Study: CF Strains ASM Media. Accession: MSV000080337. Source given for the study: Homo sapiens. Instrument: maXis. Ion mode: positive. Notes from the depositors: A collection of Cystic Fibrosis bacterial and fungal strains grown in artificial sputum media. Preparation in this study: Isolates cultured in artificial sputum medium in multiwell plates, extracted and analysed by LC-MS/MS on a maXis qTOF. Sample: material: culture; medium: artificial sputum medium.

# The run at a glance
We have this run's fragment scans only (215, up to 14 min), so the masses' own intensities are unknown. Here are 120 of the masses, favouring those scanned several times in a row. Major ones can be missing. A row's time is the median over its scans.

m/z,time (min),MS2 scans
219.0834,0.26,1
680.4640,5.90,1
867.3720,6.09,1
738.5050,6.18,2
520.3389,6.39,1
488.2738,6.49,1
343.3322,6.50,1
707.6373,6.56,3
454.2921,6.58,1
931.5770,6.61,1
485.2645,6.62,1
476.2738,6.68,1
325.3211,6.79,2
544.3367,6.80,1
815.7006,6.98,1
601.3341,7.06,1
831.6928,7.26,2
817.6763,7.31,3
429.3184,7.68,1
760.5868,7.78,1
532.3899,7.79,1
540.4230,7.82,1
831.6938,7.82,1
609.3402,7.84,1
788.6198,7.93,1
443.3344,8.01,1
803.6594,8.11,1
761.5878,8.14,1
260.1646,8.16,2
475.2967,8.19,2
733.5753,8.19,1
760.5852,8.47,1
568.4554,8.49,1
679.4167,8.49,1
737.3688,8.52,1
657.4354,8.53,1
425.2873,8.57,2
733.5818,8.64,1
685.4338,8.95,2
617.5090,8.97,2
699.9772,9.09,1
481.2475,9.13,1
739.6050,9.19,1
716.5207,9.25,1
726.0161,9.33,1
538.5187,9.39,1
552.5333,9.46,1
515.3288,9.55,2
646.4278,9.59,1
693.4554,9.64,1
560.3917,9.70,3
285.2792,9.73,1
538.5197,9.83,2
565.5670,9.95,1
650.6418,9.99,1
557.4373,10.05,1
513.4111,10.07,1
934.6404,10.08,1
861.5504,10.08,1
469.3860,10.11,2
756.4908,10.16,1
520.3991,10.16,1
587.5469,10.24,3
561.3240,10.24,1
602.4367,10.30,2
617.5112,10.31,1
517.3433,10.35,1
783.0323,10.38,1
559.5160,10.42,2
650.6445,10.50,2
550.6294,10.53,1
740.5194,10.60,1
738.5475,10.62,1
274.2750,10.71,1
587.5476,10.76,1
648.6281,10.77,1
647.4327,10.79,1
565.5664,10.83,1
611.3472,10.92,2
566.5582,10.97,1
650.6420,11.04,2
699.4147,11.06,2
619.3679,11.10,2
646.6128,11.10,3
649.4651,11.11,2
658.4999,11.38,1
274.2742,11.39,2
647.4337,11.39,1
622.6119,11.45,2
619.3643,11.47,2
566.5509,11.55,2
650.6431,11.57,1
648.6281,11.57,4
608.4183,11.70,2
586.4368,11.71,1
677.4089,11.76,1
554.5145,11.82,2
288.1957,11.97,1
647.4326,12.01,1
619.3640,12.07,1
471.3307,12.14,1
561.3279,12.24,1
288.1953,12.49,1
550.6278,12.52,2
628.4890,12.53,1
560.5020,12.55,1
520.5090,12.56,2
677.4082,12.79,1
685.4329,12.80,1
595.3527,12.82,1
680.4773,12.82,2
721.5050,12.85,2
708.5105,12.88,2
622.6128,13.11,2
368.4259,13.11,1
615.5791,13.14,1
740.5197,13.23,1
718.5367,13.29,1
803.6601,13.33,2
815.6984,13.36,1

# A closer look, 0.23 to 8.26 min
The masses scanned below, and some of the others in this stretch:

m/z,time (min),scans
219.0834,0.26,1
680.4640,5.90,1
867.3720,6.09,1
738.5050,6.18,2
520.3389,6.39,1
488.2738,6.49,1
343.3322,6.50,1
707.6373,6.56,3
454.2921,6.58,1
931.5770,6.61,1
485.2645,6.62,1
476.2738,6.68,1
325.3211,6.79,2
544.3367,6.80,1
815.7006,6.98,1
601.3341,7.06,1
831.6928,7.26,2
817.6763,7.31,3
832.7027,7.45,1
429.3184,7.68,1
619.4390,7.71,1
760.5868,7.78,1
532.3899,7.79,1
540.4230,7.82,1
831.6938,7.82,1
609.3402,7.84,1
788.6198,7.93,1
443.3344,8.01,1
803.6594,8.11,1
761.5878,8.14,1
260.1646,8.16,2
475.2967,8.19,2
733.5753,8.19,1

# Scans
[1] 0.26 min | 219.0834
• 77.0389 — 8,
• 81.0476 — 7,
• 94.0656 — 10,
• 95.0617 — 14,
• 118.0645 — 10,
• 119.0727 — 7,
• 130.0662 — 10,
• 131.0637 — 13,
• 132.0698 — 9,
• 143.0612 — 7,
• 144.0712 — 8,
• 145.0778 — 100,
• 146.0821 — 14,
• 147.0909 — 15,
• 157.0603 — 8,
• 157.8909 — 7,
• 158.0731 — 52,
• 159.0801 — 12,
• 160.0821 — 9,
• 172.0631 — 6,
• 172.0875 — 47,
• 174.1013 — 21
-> Fragments with one fitting formula: 77.0389 C6H5+.

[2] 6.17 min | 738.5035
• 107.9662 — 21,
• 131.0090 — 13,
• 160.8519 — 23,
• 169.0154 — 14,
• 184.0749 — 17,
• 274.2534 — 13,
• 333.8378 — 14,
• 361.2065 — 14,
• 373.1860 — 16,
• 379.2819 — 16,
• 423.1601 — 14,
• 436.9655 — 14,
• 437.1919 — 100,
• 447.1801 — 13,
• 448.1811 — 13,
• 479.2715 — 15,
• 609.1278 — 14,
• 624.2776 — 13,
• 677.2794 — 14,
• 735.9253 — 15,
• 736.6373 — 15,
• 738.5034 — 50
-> Tentative composition C41H73NO8P+. This scan alone may not settle the call.

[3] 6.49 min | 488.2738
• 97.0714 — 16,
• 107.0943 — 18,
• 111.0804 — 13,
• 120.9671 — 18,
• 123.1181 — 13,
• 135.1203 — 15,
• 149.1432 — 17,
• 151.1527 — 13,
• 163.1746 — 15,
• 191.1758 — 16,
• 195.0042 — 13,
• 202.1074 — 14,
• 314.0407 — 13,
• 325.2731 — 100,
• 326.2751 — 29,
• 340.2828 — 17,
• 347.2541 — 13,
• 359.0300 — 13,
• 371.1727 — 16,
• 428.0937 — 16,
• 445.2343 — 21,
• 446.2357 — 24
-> Tentatively the lipid LPE 17:1 (C22H44NO7P, [M+Na]+). This scan alone may not settle the call. Confidence 0.54.
Peak assignments: 111.0804 = C7H11O+; 123.1181 = C9H15+; 202.1074 = C9H16NO4+; 347.2541 = C20H36NaO3+ loss of C2H8NO4P; 445.2343 = C20H39NaO7P+ loss of C2H5N

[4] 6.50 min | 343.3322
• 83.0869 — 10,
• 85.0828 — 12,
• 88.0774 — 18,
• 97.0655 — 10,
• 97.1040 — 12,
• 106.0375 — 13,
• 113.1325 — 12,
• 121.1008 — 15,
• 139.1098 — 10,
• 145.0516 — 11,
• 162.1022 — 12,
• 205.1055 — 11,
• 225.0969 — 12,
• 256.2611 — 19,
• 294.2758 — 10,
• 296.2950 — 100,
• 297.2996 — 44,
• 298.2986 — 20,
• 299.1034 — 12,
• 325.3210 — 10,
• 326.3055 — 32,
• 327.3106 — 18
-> Tentative composition C20H43N2O2+. Confidence 0.81.
Peak assignments: 83.0869 = C6H11+; 97.0655 = C6H9O+; 113.1325 = C8H17+; 121.1008 = C9H13+; 296.2950 = C19H38NO+ loss of CH5NO; 325.3210 = C20H41N2O+ loss of H2O; 326.3055 = C20H40NO2+ loss of NH3

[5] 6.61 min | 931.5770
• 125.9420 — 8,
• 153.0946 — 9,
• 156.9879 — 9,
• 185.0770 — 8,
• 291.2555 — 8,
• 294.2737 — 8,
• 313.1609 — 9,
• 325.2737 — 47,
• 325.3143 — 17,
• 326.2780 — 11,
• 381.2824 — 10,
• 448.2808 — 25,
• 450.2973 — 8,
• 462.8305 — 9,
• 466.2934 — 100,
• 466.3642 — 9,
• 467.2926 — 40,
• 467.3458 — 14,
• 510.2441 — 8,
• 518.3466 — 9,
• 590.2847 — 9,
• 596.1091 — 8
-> Tentative composition C50H84NaO14+. Confidence 0.57.
Peak assignments: 185.0770 = C7H14NaO4+; 291.2555 = C16H35O4+; 381.2824 = C19H41O7+; 467.3458 = C29H48NaO3+

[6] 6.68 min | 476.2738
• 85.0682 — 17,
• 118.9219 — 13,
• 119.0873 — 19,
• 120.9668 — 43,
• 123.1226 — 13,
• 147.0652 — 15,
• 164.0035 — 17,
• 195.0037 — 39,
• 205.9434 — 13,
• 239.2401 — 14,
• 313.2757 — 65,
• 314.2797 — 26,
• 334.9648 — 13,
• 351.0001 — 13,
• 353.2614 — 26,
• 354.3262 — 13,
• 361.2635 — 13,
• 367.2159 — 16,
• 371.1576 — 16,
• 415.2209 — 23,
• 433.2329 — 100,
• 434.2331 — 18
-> Tentatively the lipid LPE 16:0 (C21H44NO7P, [M+Na]+). Confidence 0.57.
Peak assignments: 147.0652 = C6H11O4+; 313.2757 = C19H37O3+ loss of C2H7NNaO4P; 415.2209 = C19H37NaO6P+ loss of C2H7NO; 433.2329 = C19H39NaO7P+ loss of C2H5N

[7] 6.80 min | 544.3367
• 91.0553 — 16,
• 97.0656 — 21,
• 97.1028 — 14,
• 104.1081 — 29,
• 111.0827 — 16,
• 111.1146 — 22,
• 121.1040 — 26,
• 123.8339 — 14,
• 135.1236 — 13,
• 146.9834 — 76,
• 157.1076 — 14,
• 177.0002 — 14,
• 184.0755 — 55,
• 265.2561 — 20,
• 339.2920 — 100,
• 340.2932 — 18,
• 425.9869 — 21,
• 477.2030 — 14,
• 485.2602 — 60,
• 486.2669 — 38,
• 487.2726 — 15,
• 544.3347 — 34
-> Tentative composition C26H52NNaO7P+. Confidence 0.57. Class: Glycerophospholipids.
Peak assignments: 91.0553 = C7H7+; 97.0656 = C6H9O+; 104.1081 = C5H14NO+; 146.9834 = C4H4O4P+; 184.0755 = C12H10NO+; 485.2602 = C23H43NaO7P+ loss of C3H9N; 544.3347 = C26H52NNaO7P+ precursor

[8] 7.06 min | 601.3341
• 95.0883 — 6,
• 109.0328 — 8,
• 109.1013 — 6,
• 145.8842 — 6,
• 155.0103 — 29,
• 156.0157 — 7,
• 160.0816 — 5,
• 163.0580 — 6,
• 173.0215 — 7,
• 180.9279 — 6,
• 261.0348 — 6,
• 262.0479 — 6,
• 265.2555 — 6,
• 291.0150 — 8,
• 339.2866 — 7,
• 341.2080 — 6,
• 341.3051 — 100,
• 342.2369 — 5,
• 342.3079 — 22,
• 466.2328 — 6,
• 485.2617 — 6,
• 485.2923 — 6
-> Probably LPI 18:0, C27H53O12P, as [M+H]+. Confidence 0.75.
Peak assignments: 109.1013 = C8H13+; 155.0103 = C3H8O5P+; 173.0215 = C3H10O6P+; 339.2866 = C21H39O3+; 341.2080 = C15H34O6P+; 341.3051 = C21H41O3+

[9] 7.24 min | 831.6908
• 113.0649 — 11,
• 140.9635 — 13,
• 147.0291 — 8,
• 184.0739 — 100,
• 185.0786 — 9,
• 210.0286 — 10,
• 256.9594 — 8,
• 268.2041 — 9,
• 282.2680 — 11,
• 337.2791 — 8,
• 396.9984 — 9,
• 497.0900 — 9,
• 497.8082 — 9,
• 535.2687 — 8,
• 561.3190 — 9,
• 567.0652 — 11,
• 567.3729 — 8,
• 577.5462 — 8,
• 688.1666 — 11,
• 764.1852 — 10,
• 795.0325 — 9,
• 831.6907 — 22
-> Tentative composition C47H96N2O7P+. This scan alone may not settle the call. Confidence 0.72.
Peak assignments: 184.0739 = C5H15NO4P+; 831.6907 = C47H96N2O7P+ precursor

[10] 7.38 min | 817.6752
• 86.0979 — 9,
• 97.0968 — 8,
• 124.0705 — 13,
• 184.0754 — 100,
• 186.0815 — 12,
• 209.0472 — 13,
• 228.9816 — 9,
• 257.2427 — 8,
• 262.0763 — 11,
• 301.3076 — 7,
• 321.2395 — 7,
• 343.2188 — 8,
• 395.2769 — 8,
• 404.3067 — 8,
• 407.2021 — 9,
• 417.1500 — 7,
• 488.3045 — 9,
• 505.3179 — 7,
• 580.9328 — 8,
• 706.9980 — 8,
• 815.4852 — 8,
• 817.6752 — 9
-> Tentative composition C46H94N2O7P+. This scan alone may not settle the call. Confidence 0.77.
Peak assignments: 184.0754 = C12H10NO+; 817.6752 = C46H94N2O7P+ precursor

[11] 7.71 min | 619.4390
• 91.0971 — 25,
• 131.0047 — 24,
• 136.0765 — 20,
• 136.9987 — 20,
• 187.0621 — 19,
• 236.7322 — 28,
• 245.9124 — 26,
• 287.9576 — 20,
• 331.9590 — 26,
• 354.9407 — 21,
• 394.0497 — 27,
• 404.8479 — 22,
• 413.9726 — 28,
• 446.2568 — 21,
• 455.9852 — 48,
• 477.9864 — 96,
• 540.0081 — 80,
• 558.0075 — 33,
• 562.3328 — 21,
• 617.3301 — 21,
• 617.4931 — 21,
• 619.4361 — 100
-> Fragments with one fitting formula: 136.0765 C8H10NO+. Commonly read as 136.0765 (tyrosine immonium), though other structures fit.

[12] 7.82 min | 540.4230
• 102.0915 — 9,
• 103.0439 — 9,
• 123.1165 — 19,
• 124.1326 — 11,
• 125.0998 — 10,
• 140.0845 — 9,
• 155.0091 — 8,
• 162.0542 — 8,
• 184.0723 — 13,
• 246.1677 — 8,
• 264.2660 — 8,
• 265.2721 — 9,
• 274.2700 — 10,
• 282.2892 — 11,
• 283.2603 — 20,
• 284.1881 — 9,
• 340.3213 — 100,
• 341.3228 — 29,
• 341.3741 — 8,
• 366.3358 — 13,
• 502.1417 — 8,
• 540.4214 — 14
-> Tentative composition C31H58NO6+. This scan alone may not settle the call. Confidence 0.86.
Peak assignments: 102.0915 = C5H12NO+; 123.1165 = C9H15+; 162.0542 = C9H8NO2+; 284.1881 = C15H26NO4+; 340.3213 = C21H42NO2+; 366.3358 = C23H44NO2+ loss of C8H14O4; 540.4214 = C31H58NO6+ precursor

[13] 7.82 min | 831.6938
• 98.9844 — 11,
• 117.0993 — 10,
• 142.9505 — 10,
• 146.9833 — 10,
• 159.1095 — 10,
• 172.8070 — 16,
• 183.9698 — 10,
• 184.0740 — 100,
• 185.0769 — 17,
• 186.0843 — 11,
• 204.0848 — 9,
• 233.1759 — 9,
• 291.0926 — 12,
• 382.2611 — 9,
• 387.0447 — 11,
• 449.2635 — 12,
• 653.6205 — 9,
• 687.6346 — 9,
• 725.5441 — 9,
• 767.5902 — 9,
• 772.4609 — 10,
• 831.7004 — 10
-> Tentatively the lipid SM 42:1;O3 (C47H95N2O7P, [M+H]+).

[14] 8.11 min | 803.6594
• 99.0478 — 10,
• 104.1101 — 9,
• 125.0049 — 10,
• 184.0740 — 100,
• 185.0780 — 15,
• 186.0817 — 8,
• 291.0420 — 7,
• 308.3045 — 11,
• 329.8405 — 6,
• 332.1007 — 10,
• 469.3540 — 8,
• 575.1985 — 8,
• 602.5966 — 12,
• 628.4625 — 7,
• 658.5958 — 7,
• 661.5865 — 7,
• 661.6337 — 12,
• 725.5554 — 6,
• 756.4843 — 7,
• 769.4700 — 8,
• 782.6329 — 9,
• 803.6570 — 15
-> Tentative composition C45H92N2O7P+.
Peak assignments: 184.0740 = C5H15NO4P+; 661.5865 = C39H82O5P+ loss of C6H10N2O2; 661.6337 = C39H86N2O3P+ loss of C6H6O4; 803.6570 = C45H92N2O7P+ precursor

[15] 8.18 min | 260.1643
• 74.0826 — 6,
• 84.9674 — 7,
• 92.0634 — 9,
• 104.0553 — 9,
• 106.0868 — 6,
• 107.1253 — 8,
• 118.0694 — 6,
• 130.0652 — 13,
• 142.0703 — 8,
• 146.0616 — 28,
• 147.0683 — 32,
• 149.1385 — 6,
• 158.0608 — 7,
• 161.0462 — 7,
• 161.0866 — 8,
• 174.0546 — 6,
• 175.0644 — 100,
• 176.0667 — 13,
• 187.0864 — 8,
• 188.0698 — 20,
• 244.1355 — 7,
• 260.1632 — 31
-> Ion formula C16H22NO2+; adduct and structure open. This scan alone may not settle the call.

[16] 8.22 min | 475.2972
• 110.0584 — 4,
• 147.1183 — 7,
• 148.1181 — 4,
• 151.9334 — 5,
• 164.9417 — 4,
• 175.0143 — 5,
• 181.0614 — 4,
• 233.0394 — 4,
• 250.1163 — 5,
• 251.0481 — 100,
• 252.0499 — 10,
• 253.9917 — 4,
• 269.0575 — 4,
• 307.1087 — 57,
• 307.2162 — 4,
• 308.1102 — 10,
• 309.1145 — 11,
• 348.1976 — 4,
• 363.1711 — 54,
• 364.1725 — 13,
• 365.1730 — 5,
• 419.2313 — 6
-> Ion formula C28H44O4P+; adduct and structure open.

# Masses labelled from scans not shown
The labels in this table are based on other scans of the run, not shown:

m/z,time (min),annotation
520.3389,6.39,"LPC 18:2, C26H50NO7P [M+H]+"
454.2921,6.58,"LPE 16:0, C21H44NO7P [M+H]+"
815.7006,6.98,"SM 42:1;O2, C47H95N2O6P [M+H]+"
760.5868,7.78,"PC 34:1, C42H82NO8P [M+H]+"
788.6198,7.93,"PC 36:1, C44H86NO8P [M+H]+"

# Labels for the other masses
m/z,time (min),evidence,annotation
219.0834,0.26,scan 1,no label
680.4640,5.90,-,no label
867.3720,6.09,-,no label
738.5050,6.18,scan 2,tentatively C41H73NO8P+
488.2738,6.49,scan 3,"tentatively LPE 17:1, C22H44NO7P [M+Na]+, often an added standard"
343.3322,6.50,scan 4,tentatively C20H43N2O2+
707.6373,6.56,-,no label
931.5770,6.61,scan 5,tentatively C50H84NaO14+
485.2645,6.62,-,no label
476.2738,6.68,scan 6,"tentatively LPE 16:0, C21H44NO7P [M+Na]+"
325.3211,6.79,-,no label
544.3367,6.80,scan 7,tentatively C26H52NNaO7P+
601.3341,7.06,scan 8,"likely LPI 18:0, C27H53O12P [M+H]+"
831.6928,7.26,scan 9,tentatively C47H96N2O7P+
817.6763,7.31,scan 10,tentatively C46H94N2O7P+
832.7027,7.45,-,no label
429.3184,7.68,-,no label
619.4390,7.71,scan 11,no label
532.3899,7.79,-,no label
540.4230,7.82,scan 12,tentatively C31H58NO6+
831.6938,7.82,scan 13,"tentatively SM 42:1;O3, C47H95N2O7P [M+H]+"
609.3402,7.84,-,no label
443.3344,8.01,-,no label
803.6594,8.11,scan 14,tentatively C45H92N2O7P+
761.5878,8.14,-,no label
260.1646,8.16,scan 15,probably C16H22NO2+
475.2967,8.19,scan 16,probably C28H44O4P+
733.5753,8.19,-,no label